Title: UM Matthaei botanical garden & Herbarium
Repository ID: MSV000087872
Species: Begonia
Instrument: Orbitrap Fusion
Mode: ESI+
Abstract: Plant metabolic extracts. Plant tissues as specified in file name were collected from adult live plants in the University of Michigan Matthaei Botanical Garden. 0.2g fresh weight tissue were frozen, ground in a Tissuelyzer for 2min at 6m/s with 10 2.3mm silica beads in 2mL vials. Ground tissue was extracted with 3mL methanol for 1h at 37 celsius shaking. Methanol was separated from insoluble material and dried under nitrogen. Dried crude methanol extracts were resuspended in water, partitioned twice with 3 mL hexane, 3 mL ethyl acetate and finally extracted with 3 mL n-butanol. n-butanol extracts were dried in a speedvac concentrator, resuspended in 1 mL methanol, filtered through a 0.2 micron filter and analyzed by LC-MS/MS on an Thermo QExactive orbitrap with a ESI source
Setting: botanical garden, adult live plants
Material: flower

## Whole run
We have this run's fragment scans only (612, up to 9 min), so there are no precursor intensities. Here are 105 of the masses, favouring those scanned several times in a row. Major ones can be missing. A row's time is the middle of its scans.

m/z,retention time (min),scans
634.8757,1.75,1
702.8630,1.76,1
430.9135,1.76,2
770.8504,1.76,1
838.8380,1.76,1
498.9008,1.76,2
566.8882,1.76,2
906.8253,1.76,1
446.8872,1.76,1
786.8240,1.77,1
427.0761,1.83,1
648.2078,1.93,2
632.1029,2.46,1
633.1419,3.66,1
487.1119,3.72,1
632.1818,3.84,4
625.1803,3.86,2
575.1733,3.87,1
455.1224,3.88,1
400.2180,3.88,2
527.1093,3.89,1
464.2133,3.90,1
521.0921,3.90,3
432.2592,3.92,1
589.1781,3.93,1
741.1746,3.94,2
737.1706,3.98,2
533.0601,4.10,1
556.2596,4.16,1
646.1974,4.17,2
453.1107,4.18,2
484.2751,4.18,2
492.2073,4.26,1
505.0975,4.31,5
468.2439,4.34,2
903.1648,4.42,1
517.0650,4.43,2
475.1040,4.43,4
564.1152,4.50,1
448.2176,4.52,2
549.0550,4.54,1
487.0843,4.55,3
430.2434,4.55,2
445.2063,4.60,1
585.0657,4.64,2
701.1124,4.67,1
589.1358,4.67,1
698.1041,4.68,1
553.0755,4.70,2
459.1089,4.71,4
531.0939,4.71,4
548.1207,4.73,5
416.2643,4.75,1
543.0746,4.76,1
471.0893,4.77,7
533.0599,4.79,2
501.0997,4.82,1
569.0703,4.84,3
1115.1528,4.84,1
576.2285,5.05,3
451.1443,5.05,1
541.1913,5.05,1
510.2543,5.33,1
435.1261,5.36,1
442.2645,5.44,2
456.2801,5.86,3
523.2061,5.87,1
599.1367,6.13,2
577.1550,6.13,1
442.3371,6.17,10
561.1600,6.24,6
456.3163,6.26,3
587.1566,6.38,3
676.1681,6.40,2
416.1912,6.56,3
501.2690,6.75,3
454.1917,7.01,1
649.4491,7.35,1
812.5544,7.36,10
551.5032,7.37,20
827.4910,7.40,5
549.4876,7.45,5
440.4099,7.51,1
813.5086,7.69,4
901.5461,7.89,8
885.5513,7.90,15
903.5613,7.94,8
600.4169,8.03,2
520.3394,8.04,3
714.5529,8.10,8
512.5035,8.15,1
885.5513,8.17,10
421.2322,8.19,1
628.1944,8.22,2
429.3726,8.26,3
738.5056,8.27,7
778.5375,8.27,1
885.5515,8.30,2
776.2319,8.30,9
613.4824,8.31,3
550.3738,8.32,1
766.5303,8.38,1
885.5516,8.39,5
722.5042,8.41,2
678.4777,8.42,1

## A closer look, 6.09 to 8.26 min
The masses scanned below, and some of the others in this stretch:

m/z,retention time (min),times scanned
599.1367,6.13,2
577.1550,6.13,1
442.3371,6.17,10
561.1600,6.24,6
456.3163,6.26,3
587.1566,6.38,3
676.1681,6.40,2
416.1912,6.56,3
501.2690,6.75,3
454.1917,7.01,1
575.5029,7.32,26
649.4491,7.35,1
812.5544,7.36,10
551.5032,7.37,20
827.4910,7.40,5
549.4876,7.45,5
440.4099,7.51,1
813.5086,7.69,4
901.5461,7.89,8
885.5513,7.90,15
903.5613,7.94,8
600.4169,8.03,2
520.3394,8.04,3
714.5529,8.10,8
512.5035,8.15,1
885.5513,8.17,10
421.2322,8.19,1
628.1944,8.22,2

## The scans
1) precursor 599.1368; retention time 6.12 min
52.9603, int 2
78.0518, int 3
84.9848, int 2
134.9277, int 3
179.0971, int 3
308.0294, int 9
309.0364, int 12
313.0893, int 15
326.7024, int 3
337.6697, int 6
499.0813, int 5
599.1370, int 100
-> C27H28NaO14+; most likely C27H28O14 as [M+Na]+. No structure assigned. A better scan would help confirm this. Confidence 0.90.
Fragment ions: 599.1370 C27H28NaO14+ precursor | 313.0893 C12H18NaO8+ | 309.0364 C15H10NaO6+ | 308.0294 C15H9NaO6+•

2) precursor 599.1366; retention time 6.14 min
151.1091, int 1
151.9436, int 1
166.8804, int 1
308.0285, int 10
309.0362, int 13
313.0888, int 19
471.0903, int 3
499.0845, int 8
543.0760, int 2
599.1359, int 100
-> C27H28NaO14+; most likely C27H28O14 as [M+Na]+. No structure assigned. Confidence 0.97. Likely class: Flavonoids.
Fragment ions: 599.1359 C27H28NaO14+ precursor | 543.0760 C23H20NaO14+ | 499.0845 C22H20NaO12+ | 313.0888 C12H18NaO8+ | 309.0362 C15H10NaO6+ | 308.0285 C15H9NaO6+• | 151.1091 C8H16NaO+

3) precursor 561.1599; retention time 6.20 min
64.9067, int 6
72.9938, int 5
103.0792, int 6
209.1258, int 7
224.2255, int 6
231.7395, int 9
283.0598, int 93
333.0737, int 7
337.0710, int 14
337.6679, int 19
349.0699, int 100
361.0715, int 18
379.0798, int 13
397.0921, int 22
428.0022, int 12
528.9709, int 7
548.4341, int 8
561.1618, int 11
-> Ion formula C27H29O13+; adduct and structure open. Confidence 0.96.
Fragment ions: 561.1618 C27H29O13+ precursor | 397.0921 C21H17O8+ | 379.0798 C21H15O7+ | 349.0699 C20H13O6+ | 337.0710 C19H13O6+ | 283.0598 C16H11O5+

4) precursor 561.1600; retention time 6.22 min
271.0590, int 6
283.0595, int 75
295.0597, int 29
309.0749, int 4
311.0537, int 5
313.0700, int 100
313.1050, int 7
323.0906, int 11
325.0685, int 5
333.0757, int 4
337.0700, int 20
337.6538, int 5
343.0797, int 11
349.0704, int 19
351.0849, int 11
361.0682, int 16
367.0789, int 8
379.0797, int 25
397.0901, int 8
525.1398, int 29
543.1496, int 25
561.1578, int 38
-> C27H29O13+; most likely C27H28O13 as [M+H]+. No structure assigned. Confidence 0.95. Likely class: Flavonoids.
Fragment ions: 561.1578 C27H29O13+ precursor | 543.1496 C27H27O12+ | 525.1398 C27H25O11+ | 397.0901 C21H17O8+ | 379.0797 C21H15O7+ | 351.0849 C20H15O6+ | 349.0704 C20H13O6+ | 337.0700 C19H13O6+ | 333.0757 C20H13O5+ | 323.0906 C19H15O5+ | 313.0700 C17H13O6+ | 311.0537 C17H11O6+ | 309.0749 C18H13O5+ | 295.0597 C17H11O5+ | 283.0595 C16H11O5+ | 271.0590 C15H11O5+

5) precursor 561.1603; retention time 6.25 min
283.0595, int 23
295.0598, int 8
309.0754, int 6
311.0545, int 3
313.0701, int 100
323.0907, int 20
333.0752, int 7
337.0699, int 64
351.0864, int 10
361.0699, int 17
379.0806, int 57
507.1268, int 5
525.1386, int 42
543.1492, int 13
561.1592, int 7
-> C27H29O13+; most likely C27H28O13 as [M+H]+. No structure assigned. Confidence 0.97. Likely class: Flavonoids.
Fragment ions: 561.1592 C27H29O13+ precursor | 543.1492 C27H27O12+ | 525.1386 C27H25O11+ | 507.1268 C27H23O10+ | 379.0806 C21H15O7+ | 351.0864 C20H15O6+ | 337.0699 C19H13O6+ | 333.0752 C20H13O5+ | 323.0907 C19H15O5+ | 313.0701 C17H13O6+ | 309.0754 C18H13O5+ | 295.0598 C17H11O5+ | 283.0595 C16H11O5+

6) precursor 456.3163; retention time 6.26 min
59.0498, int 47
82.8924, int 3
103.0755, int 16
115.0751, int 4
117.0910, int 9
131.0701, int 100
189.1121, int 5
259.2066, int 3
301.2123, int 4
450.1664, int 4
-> C21H46NO9+; most likely C21H42O9 as [M+NH4]+. No structure assigned. Confidence 0.99. Likely class: Organooxygen compounds.
Structure candidates for C21H42O9 [M+NH4]+, most likely first: CC(O)COC(C)COC(C)COC(C)COC(C)COC(C)COC(C)C(=O)O (in silico) 15% | CC(O)COC(C)COC(C)COC(C)COC(C)COC(C)COCCC(=O)O 5% | none of these 80%
Fragment ions: 189.1121 C9H17O4+ | 131.0701 C6H11O3+ | 117.0910 C6H13O2+ | 115.0751 C6H11O2+ | 103.0755 C5H11O2+ | 59.0498 C3H7O+

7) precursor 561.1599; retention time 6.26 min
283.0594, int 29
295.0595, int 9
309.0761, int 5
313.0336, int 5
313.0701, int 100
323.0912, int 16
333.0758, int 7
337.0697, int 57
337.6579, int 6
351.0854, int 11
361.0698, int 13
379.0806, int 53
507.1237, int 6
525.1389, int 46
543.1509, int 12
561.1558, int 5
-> C27H29O13+; most likely C27H28O13 as [M+H]+. No structure assigned. Confidence 0.97. Likely class: Flavonoids.
Fragment ions: 561.1558 C27H29O13+ precursor | 543.1509 C27H27O12+ | 525.1389 C27H25O11+ | 379.0806 C21H15O7+ | 351.0854 C20H15O6+ | 337.0697 C19H13O6+ | 333.0758 C20H13O5+ | 323.0912 C19H15O5+ | 313.0701 C17H13O6+ | 313.0336 C16H9O7+ | 309.0761 C18H13O5+ | 295.0595 C17H11O5+ | 283.0594 C16H11O5+

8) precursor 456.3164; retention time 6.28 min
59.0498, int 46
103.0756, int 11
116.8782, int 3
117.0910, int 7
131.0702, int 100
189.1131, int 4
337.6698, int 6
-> C21H46NO9+; most likely C21H42O9 as [M+NH4]+. No structure assigned. Confidence 0.99. Likely class: Organooxygen compounds.
Structure candidates for C21H42O9 [M+NH4]+, most likely first: CC(O)COC(C)COC(C)COC(C)COC(C)COC(C)COC(C)C(=O)O (in silico) 15% | CC(O)COC(C)COC(C)COC(C)COC(C)COC(C)COCCC(=O)O 5% | none of these 80%
Fragment ions: 189.1131 C9H17O4+ | 131.0702 C6H11O3+ | 117.0910 C6H13O2+ | 103.0756 C5H11O2+ | 59.0498 C3H7O+

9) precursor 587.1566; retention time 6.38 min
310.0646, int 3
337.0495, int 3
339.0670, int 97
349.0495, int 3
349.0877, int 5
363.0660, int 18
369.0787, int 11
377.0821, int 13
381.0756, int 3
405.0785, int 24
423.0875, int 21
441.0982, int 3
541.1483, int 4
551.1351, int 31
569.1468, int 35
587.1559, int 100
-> Precursor loses H2O to 569.1468, 2 H2O to 551.1351. Candidate ion formulas, none certain: C24H31N2O13S+, score 0.13. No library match.

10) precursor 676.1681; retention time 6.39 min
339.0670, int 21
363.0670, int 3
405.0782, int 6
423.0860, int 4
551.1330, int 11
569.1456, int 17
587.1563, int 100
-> Candidate ion formulas, none certain: C34H30NO14+, score 0.19. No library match.

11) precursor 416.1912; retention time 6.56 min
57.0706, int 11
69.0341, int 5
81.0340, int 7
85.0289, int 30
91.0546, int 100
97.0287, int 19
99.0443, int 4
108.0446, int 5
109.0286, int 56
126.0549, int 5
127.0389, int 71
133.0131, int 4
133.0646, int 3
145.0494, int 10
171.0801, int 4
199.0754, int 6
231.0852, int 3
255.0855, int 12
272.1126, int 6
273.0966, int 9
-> C19H30NO9+; most likely C19H26O9 as [M+NH4]+. No structure assigned. Confidence 0.75.
Fragment ions: 273.0966 C12H17O7+ | 272.1126 C12H18NO6+ | 255.0855 C12H15O6+ | 199.0754 C13H11O2+ | 171.0801 C12H11O+ | 145.0494 C6H9O4+ | 133.0131 C4H5O5+ | 127.0389 C6H7O3+ | 109.0286 C6H5O2+ | 99.0443 C5H7O2+ | 97.0287 C5H5O2+ | 91.0546 C7H7+ | 85.0289 C4H5O2+ | 81.0340 C5H5O+ | 69.0341 C4H5O+ | 57.0706 C4H9+

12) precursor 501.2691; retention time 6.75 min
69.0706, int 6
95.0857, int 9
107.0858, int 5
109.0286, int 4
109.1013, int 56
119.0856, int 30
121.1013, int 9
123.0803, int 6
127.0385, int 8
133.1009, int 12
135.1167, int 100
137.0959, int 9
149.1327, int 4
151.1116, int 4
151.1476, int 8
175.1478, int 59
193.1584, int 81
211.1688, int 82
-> Best ion formula, uncertain: C25H41O10+. Confidence 0.81.
Fragment ions: 211.1688 C13H23O2+ | 193.1584 C13H21O+ | 175.1478 C13H19+ | 151.1476 C11H19+ | 149.1327 C11H17+ | 137.0959 C9H13O+ | 135.1167 C10H15+ | 133.1009 C10H13+ | 127.0385 C6H7O3+ | 123.0803 C8H11O+ | 121.1013 C9H13+ | 119.0856 C9H11+ | 109.1013 C8H13+ | 107.0858 C8H11+ | 95.0857 C7H11+ | 69.0706 C5H9+

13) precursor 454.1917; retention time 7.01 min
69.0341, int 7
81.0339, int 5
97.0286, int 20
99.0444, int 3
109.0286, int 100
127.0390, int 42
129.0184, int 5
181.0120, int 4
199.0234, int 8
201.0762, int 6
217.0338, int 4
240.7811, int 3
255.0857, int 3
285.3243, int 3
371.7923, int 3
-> C18H32NO12+; most likely C18H28O12 as [M+NH4]+. No structure assigned. Confidence 0.80.
Fragment ions: 217.0338 C8H9O7+ | 201.0762 C9H13O5+ | 199.0234 C8H7O6+ | 129.0184 C5H5O4+ | 127.0390 C6H7O3+ | 109.0286 C6H5O2+ | 97.0286 C5H5O2+ | 81.0339 C5H5O+ | 69.0341 C4H5O+

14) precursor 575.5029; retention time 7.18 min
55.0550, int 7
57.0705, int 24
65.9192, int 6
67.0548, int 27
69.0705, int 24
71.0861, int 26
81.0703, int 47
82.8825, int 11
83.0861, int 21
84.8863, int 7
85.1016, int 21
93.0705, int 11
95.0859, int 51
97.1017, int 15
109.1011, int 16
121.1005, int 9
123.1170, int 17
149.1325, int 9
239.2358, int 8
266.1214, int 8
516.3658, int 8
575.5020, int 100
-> C37H67O4+; most likely C37H68O5 as [M+H-H2O]+. No structure assigned. Confidence 0.91. Likely class: Glycerolipids.
Fragment ions: 575.5020 C37H67O4+ precursor | 149.1325 C11H17+ | 123.1170 C9H15+ | 121.1005 C9H13+ | 109.1011 C8H13+ | 97.1017 C7H13+ | 95.0859 C7H11+ | 93.0705 C7H9+ | 85.1016 C6H13+ | 83.0861 C6H11+ | 81.0703 C6H9+ | 71.0861 C5H11+ | 69.0705 C5H9+ | 67.0548 C5H7+ | 57.0705 C4H9+ | 55.0550 C4H7+

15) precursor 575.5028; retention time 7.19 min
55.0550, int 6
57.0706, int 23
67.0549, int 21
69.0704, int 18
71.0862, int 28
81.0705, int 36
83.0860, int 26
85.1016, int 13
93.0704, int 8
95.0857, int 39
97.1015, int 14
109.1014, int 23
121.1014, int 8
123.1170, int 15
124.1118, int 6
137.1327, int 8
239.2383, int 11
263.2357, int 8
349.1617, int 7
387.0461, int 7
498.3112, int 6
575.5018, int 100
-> C37H67O4+; most likely C37H68O5 as [M+H-H2O]+. No structure assigned. Confidence 0.92. Likely class: Glycerolipids.
Fragment ions: 575.5018 C37H67O4+ precursor | 239.2383 C16H31O+ | 137.1327 C10H17+ | 123.1170 C9H15+ | 121.1014 C9H13+ | 109.1014 C8H13+ | 97.1015 C7H13+ | 95.0857 C7H11+ | 93.0704 C7H9+ | 85.1016 C6H13+ | 83.0860 C6H11+ | 81.0705 C6H9+ | 71.0862 C5H11+ | 69.0704 C5H9+ | 67.0549 C5H7+ | 57.0706 C4H9+ | 55.0550 C4H7+

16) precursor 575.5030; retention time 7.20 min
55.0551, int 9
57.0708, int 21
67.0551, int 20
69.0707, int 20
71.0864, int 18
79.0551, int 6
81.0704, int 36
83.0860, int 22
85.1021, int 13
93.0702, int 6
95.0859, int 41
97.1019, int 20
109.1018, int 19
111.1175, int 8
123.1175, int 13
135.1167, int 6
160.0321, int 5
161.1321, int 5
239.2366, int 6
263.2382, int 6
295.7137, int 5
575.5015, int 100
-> C37H67O4+; most likely C37H68O5 as [M+H-H2O]+. No structure assigned. Confidence 0.93. Likely class: Glycerolipids.
Fragment ions: 575.5015 C37H67O4+ precursor | 263.2382 C18H31O+ | 239.2366 C16H31O+ | 161.1321 C12H17+ | 135.1167 C10H15+ | 123.1175 C9H15+ | 111.1175 C8H15+ | 109.1018 C8H13+ | 97.1019 C7H13+ | 95.0859 C7H11+ | 93.0702 C7H9+ | 85.1021 C6H13+ | 83.0860 C6H11+ | 81.0704 C6H9+ | 79.0551 C6H7+ | 71.0864 C5H11+ | 69.0707 C5H9+ | 67.0551 C5H7+ | 57.0708 C4H9+ | 55.0551 C4H7+

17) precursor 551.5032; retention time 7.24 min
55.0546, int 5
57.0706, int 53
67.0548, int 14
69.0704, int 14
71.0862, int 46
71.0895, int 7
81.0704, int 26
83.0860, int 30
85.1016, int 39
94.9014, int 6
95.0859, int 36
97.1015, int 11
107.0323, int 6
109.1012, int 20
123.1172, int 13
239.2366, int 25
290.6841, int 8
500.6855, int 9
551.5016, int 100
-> Ion formula C35H67O4+; adduct and structure open. Confidence 1.00. Likely class: Glycerolipids.
Fragment ions: 551.5016 C35H67O4+ precursor | 239.2366 C16H31O+ | 123.1172 C9H15+ | 109.1012 C8H13+ | 97.1015 C7H13+ | 95.0859 C7H11+ | 85.1016 C6H13+ | 83.0860 C6H11+ | 81.0704 C6H9+ | 71.0862 C5H11+ | 69.0704 C5H9+ | 67.0548 C5H7+ | 57.0706 C4H9+ | 55.0546 C4H7+

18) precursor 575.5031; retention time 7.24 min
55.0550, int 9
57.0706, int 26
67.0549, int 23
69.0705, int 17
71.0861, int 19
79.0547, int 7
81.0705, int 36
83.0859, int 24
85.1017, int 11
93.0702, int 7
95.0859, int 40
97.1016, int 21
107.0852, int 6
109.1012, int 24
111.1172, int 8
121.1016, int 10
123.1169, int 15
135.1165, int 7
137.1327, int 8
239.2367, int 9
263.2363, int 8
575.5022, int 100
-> C37H67O4+; most likely C37H68O5 as [M+H-H2O]+. No structure assigned. Confidence 0.95. Likely class: Glycerolipids.
Fragment ions: 575.5022 C37H67O4+ precursor | 263.2363 C18H31O+ | 239.2367 C16H31O+ | 137.1327 C10H17+ | 135.1165 C10H15+ | 123.1169 C9H15+ | 121.1016 C9H13+ | 111.1172 C8H15+ | 109.1012 C8H13+ | 107.0852 C8H11+ | 97.1016 C7H13+ | 95.0859 C7H11+ | 93.0702 C7H9+ | 85.1017 C6H13+ | 83.0859 C6H11+ | 81.0705 C6H9+ | 79.0547 C6H7+ | 71.0861 C5H11+ | 69.0705 C5H9+ | 67.0549 C5H7+ | 57.0706 C4H9+ | 55.0550 C4H7+

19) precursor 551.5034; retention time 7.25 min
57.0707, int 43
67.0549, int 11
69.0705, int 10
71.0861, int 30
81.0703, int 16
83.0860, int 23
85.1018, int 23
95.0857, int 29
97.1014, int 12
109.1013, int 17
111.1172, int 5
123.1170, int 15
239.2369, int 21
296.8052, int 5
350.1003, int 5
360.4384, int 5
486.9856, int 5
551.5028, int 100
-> Ion formula C35H67O4+; adduct and structure open. Confidence 1.00. Likely class: Glycerolipids.
Fragment ions: 551.5028 C35H67O4+ precursor | 239.2369 C16H31O+ | 123.1170 C9H15+ | 111.1172 C8H15+ | 109.1013 C8H13+ | 97.1014 C7H13+ | 95.0857 C7H11+ | 85.1018 C6H13+ | 83.0860 C6H11+ | 81.0703 C6H9+ | 71.0861 C5H11+ | 69.0705 C5H9+ | 67.0549 C5H7+ | 57.0707 C4H9+

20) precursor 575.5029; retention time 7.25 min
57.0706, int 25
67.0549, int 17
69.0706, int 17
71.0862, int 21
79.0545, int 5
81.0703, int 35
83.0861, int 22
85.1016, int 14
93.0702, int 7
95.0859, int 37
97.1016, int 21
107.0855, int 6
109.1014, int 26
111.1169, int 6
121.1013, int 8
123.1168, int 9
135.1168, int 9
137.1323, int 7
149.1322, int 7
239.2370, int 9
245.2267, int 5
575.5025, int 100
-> C37H67O4+; most likely C37H68O5 as [M+H-H2O]+. No structure assigned. Confidence 0.94. Likely class: Glycerolipids.
Fragment ions: 575.5025 C37H67O4+ precursor | 245.2267 C18H29+ | 239.2370 C16H31O+ | 149.1322 C11H17+ | 137.1323 C10H17+ | 135.1168 C10H15+ | 123.1168 C9H15+ | 121.1013 C9H13+ | 111.1169 C8H15+ | 109.1014 C8H13+ | 107.0855 C8H11+ | 97.1016 C7H13+ | 95.0859 C7H11+ | 93.0702 C7H9+ | 85.1016 C6H13+ | 83.0861 C6H11+ | 81.0703 C6H9+ | 79.0545 C6H7+ | 71.0862 C5H11+ | 69.0706 C5H9+ | 67.0549 C5H7+ | 57.0706 C4H9+

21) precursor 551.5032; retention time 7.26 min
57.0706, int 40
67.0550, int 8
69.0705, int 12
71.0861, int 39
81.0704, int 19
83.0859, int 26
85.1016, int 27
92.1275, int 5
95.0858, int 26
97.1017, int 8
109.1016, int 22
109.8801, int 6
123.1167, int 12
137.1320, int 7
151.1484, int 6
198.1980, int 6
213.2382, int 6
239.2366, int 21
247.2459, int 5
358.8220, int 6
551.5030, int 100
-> Ion formula C35H67O4+; adduct and structure open. Confidence 1.00. Likely class: Glycerolipids.
Fragment ions: 551.5030 C35H67O4+ precursor | 239.2366 C16H31O+ | 151.1484 C11H19+ | 137.1320 C10H17+ | 123.1167 C9H15+ | 109.1016 C8H13+ | 97.1017 C7H13+ | 95.0858 C7H11+ | 85.1016 C6H13+ | 83.0859 C6H11+ | 81.0704 C6H9+ | 71.0861 C5H11+ | 69.0705 C5H9+ | 67.0550 C5H7+ | 57.0706 C4H9+

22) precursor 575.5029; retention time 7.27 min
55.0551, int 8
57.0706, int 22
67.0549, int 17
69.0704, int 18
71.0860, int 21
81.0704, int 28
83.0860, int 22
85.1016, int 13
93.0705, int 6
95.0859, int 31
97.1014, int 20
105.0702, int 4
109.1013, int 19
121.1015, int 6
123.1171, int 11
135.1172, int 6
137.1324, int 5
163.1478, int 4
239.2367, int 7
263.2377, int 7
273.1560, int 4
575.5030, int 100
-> C37H67O4+; most likely C37H68O5 as [M+H-H2O]+. No structure assigned. Confidence 0.94. Likely class: Glycerolipids.
Fragment ions: 575.5030 C37H67O4+ precursor | 263.2377 C18H31O+ | 239.2367 C16H31O+ | 163.1478 C12H19+ | 137.1324 C10H17+ | 135.1172 C10H15+ | 123.1171 C9H15+ | 121.1015 C9H13+ | 109.1013 C8H13+ | 105.0702 C8H9+ | 97.1014 C7H13+ | 95.0859 C7H11+ | 93.0705 C7H9+ | 85.1016 C6H13+ | 83.0860 C6H11+ | 81.0704 C6H9+ | 71.0860 C5H11+ | 69.0704 C5H9+ | 67.0549 C5H7+ | 57.0706 C4H9+ | 55.0551 C4H7+

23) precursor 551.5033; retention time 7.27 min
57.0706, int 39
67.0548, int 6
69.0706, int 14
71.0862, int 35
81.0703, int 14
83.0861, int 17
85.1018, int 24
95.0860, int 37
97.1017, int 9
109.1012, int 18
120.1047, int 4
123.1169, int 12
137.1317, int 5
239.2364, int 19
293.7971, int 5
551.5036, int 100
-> Ion formula C35H67O4+; adduct and structure open. Confidence 1.00. Likely class: Glycerolipids.
Fragment ions: 551.5036 C35H67O4+ precursor | 239.2364 C16H31O+ | 137.1317 C10H17+ | 123.1169 C9H15+ | 109.1012 C8H13+ | 97.1017 C7H13+ | 95.0860 C7H11+ | 85.1018 C6H13+ | 83.0861 C6H11+ | 81.0703 C6H9+ | 71.0862 C5H11+ | 69.0706 C5H9+ | 67.0548 C5H7+ | 57.0706 C4H9+

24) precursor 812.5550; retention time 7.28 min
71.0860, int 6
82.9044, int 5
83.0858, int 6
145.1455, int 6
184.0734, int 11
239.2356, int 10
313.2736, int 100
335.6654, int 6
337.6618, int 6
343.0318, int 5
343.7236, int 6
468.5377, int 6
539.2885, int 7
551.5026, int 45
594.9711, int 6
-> SQDG 16:0_16:0, C41H78O12S, [M+NH4]+; sulfoquinovosyldiacylglycerol by its class-specific fragments. The spectrum gives chain length, not branching or attachment site.
Fragment ions: 551.5026 C35H67O4+ | 539.2885 C25H47O10S+ | 343.0318 C10H15O11S+ | 313.2736 C19H37O3+ | 83.0858 C6H11+ | 71.0860 C5H11+

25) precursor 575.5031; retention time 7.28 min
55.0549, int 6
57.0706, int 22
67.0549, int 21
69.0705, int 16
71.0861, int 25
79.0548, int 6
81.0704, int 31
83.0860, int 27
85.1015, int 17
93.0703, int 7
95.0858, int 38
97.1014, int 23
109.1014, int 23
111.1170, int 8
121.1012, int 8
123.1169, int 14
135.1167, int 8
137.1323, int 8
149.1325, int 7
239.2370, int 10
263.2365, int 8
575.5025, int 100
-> C37H67O4+; most likely C37H68O5 as [M+H-H2O]+. No structure assigned. Confidence 0.94. Likely class: Glycerolipids.
Fragment ions: 575.5025 C37H67O4+ precursor | 263.2365 C18H31O+ | 239.2370 C16H31O+ | 149.1325 C11H17+ | 137.1323 C10H17+ | 135.1167 C10H15+ | 123.1169 C9H15+ | 121.1012 C9H13+ | 111.1170 C8H15+ | 109.1014 C8H13+ | 97.1014 C7H13+ | 95.0858 C7H11+ | 93.0703 C7H9+ | 85.1015 C6H13+ | 83.0860 C6H11+ | 81.0704 C6H9+ | 79.0548 C6H7+ | 71.0861 C5H11+ | 69.0705 C5H9+ | 67.0549 C5H7+ | 57.0706 C4H9+ | 55.0549 C4H7+

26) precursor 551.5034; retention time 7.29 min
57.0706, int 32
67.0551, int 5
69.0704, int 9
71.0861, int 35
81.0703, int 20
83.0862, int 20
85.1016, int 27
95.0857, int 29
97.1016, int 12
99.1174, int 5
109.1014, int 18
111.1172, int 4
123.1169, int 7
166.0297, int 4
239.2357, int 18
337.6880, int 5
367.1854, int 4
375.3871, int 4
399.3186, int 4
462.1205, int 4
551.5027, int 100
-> Ion formula C35H67O4+; adduct and structure open. Confidence 1.00. Likely class: Glycerolipids.
Fragment ions: 551.5027 C35H67O4+ precursor | 123.1169 C9H15+ | 111.1172 C8H15+ | 109.1014 C8H13+ | 99.1174 C7H15+ | 97.1016 C7H13+ | 95.0857 C7H11+ | 85.1016 C6H13+ | 83.0862 C6H11+ | 81.0703 C6H9+ | 71.0861 C5H11+ | 69.0704 C5H9+ | 67.0551 C5H7+ | 57.0706 C4H9+

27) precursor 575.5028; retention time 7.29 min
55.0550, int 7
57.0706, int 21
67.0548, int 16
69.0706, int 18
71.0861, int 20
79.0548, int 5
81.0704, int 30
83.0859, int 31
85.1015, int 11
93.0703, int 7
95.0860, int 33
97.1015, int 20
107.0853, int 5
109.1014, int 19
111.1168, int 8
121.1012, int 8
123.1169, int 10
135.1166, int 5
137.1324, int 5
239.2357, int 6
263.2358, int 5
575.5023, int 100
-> C37H67O4+; most likely C37H68O5 as [M+H-H2O]+. No structure assigned. Confidence 0.94. Likely class: Glycerolipids.
Fragment ions: 575.5023 C37H67O4+ precursor | 137.1324 C10H17+ | 135.1166 C10H15+ | 123.1169 C9H15+ | 121.1012 C9H13+ | 111.1168 C8H15+ | 109.1014 C8H13+ | 107.0853 C8H11+ | 97.1015 C7H13+ | 95.0860 C7H11+ | 93.0703 C7H9+ | 85.1015 C6H13+ | 83.0859 C6H11+ | 81.0704 C6H9+ | 79.0548 C6H7+ | 71.0861 C5H11+ | 69.0706 C5H9+ | 67.0548 C5H7+ | 57.0706 C4H9+ | 55.0550 C4H7+

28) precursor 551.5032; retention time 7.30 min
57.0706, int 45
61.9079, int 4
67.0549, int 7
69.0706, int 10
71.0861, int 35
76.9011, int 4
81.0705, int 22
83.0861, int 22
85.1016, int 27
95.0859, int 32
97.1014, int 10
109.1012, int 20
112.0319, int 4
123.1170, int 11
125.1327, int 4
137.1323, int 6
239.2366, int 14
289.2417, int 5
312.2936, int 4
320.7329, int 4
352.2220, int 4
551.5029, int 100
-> Ion formula C35H67O4+; adduct and structure open. Confidence 1.00. Likely class: Glycerolipids.
Fragment ions: 551.5029 C35H67O4+ precursor | 239.2366 C16H31O+ | 137.1323 C10H17+ | 125.1327 C9H17+ | 123.1170 C9H15+ | 109.1012 C8H13+ | 97.1014 C7H13+ | 95.0859 C7H11+ | 85.1016 C6H13+ | 83.0861 C6H11+ | 81.0705 C6H9+ | 71.0861 C5H11+ | 69.0706 C5H9+ | 67.0549 C5H7+ | 57.0706 C4H9+

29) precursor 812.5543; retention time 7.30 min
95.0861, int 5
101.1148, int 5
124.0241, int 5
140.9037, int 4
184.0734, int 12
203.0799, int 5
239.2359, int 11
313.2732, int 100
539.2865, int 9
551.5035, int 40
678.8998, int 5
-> The fragments point to sulfoquinovosyldiacylglycerol: SQDG 16:0_16:0, C41H78O12S, [M+NH4]+.
Fragment ions: 551.5035 C35H67O4+ | 539.2865 C25H47O10S+ | 313.2732 C19H37O3+ | 239.2359 C16H31O+ | 124.0241 C2H6NO5+ | 95.0861 C7H11+

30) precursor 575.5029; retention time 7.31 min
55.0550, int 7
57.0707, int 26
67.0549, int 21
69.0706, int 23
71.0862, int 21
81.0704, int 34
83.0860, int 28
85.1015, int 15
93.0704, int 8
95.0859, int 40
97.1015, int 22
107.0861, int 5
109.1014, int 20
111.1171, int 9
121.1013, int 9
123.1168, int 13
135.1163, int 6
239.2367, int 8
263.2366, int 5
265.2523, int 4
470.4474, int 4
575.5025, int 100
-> C37H67O4+; most likely C37H68O5 as [M+H-H2O]+. No structure assigned. Confidence 0.94. Likely class: Glycerolipids.
Fragment ions: 575.5025 C37H67O4+ precursor | 265.2523 C18H33O+ | 263.2366 C18H31O+ | 239.2367 C16H31O+ | 135.1163 C10H15+ | 123.1168 C9H15+ | 121.1013 C9H13+ | 111.1171 C8H15+ | 109.1014 C8H13+ | 107.0861 C8H11+ | 97.1015 C7H13+ | 95.0859 C7H11+ | 93.0704 C7H9+ | 85.1015 C6H13+ | 83.0860 C6H11+ | 81.0704 C6H9+ | 71.0862 C5H11+ | 69.0706 C5H9+ | 67.0549 C5H7+ | 57.0707 C4H9+ | 55.0550 C4H7+

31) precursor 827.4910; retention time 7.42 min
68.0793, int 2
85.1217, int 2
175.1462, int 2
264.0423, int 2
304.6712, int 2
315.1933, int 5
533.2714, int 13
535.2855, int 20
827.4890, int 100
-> Best ion formula, uncertain: C45H72NaO12+. Confidence 0.70.
Structure candidates for C45H72O12 [M+Na]+, most likely first: CCC=CCC1C(=O)C=CC1CCCCCCCC(=O)OCC(COC1OC(CO)C(O)C(O)C1O)OC(=O)CCCCCCCC1C=CC(=O)C1CCCCC (in silico) 13% | none of these 87%
Fragment ions: 827.4890 C45H72NaO12+ precursor | 535.2855 C27H44NaO9+ | 533.2714 C27H42NaO9+ | 315.1933 C18H28NaO3+

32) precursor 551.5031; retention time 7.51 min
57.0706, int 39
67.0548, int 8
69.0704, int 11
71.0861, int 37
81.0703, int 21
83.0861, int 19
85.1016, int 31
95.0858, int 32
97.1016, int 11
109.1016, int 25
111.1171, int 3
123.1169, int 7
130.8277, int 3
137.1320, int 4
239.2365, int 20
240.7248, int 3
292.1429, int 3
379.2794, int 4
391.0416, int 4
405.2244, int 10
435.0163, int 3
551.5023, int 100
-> Best ion formula, uncertain: C35H67O4+.
Fragment ions: 551.5023 C35H67O4+ precursor | 239.2365 C16H31O+ | 137.1320 C10H17+ | 123.1169 C9H15+ | 111.1171 C8H15+ | 109.1016 C8H13+ | 97.1016 C7H13+ | 95.0858 C7H11+ | 85.1016 C6H13+ | 83.0861 C6H11+ | 81.0703 C6H9+ | 71.0861 C5H11+ | 69.0704 C5H9+ | 67.0548 C5H7+ | 57.0706 C4H9+

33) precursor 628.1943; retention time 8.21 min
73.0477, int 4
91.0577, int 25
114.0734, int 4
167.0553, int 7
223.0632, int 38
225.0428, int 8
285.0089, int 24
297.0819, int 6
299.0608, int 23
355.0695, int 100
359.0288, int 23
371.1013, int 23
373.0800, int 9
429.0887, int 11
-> Likely siloxane background ion. Confidence 0.95.

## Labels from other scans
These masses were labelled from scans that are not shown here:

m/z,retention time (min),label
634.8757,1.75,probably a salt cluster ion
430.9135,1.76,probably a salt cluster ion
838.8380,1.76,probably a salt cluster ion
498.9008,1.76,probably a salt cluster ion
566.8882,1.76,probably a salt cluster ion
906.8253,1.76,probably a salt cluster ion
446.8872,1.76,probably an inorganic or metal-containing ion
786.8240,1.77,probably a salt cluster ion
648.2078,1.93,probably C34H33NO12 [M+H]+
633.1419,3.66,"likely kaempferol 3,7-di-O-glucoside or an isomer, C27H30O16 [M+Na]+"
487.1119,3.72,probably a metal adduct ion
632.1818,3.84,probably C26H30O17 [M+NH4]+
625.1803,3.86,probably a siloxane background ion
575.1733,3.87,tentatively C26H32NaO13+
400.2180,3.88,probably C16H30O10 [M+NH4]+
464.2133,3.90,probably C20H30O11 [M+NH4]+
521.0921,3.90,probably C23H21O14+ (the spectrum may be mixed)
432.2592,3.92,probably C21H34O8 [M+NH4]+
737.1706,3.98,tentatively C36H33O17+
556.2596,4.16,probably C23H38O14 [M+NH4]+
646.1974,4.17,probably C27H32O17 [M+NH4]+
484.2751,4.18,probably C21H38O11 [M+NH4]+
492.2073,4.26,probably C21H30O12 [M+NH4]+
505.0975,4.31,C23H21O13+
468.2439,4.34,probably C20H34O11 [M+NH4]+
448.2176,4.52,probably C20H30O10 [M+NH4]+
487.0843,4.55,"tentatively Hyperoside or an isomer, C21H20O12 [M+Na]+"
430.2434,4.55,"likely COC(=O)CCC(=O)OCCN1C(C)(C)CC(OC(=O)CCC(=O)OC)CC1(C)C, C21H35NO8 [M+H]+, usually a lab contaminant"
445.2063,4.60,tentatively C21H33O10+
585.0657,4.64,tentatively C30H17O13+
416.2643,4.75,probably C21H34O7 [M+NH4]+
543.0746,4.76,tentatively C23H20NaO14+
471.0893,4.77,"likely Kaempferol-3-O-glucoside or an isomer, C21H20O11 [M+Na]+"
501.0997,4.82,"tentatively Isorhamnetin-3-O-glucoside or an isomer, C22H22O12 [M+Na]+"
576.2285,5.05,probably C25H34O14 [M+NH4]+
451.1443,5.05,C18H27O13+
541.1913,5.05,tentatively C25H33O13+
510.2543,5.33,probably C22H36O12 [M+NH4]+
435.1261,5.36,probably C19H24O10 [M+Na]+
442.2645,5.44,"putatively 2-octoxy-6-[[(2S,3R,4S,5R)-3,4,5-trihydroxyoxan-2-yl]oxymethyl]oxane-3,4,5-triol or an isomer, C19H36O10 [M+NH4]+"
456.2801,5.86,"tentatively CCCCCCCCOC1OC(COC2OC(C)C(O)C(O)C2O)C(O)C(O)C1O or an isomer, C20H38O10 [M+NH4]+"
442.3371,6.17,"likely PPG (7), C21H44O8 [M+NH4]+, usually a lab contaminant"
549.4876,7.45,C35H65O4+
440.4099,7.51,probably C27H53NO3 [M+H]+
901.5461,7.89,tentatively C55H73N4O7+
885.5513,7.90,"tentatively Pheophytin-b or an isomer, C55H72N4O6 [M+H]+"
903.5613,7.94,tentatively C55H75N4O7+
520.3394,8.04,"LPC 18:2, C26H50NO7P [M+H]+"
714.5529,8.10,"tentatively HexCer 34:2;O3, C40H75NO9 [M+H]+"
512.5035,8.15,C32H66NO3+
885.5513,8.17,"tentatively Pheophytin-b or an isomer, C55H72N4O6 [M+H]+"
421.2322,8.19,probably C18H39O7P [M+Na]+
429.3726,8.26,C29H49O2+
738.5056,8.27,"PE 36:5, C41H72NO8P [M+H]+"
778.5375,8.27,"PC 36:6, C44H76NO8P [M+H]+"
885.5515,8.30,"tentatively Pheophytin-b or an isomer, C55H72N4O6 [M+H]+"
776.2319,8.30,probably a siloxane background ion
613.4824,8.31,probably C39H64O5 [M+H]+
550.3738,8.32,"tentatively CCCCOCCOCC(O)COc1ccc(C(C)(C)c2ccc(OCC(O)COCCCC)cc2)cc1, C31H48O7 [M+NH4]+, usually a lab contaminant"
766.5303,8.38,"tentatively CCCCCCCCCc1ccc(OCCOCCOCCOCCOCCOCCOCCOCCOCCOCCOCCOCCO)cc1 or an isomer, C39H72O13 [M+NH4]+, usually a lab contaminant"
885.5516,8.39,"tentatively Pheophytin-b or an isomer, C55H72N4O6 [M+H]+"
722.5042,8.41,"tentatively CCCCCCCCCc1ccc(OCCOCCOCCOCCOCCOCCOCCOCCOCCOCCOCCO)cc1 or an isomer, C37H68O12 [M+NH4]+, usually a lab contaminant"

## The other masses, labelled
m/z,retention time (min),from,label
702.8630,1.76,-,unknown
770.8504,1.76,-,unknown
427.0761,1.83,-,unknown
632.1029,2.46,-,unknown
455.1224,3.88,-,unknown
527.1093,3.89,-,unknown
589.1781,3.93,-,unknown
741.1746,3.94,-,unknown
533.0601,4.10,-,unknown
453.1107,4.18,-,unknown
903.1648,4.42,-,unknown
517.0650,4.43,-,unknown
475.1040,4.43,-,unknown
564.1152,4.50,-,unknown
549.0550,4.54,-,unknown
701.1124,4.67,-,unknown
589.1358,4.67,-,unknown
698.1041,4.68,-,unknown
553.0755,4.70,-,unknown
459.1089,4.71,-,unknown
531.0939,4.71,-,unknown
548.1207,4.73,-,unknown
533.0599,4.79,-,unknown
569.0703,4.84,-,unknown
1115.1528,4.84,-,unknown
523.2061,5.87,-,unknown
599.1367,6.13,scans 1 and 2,probably C27H28O14 [M+Na]+
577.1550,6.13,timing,probably [M+H]+ of the molecule that gives 599.1367 (C27H28O14)
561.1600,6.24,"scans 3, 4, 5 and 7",probably C27H28O13 [M+H]+
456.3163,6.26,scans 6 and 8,probably C21H42O9 [M+NH4]+
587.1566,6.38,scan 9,unknown
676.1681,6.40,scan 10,unknown
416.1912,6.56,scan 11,probably C19H26O9 [M+NH4]+
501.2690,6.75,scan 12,tentatively C25H41O10+
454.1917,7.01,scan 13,probably C18H28O12 [M+NH4]+
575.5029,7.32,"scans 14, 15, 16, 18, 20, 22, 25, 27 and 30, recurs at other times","probably C37H68O5 [M+H-H2O]+ (perhaps background, or a peak's tail)"
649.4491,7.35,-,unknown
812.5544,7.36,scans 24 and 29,"SQDG 16:0_16:0, C41H78O12S [M+NH4]+"
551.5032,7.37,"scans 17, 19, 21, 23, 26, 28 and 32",C35H67O4+
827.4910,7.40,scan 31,tentatively C45H72NaO12+
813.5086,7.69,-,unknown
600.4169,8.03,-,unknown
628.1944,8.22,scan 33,probably a siloxane background ion
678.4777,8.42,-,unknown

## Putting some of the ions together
- At 6.13 min, 2 masses probably come from one molecule, C27H28O14: 599.1367 [M+Na]+ and 577.1550 [M+H]+.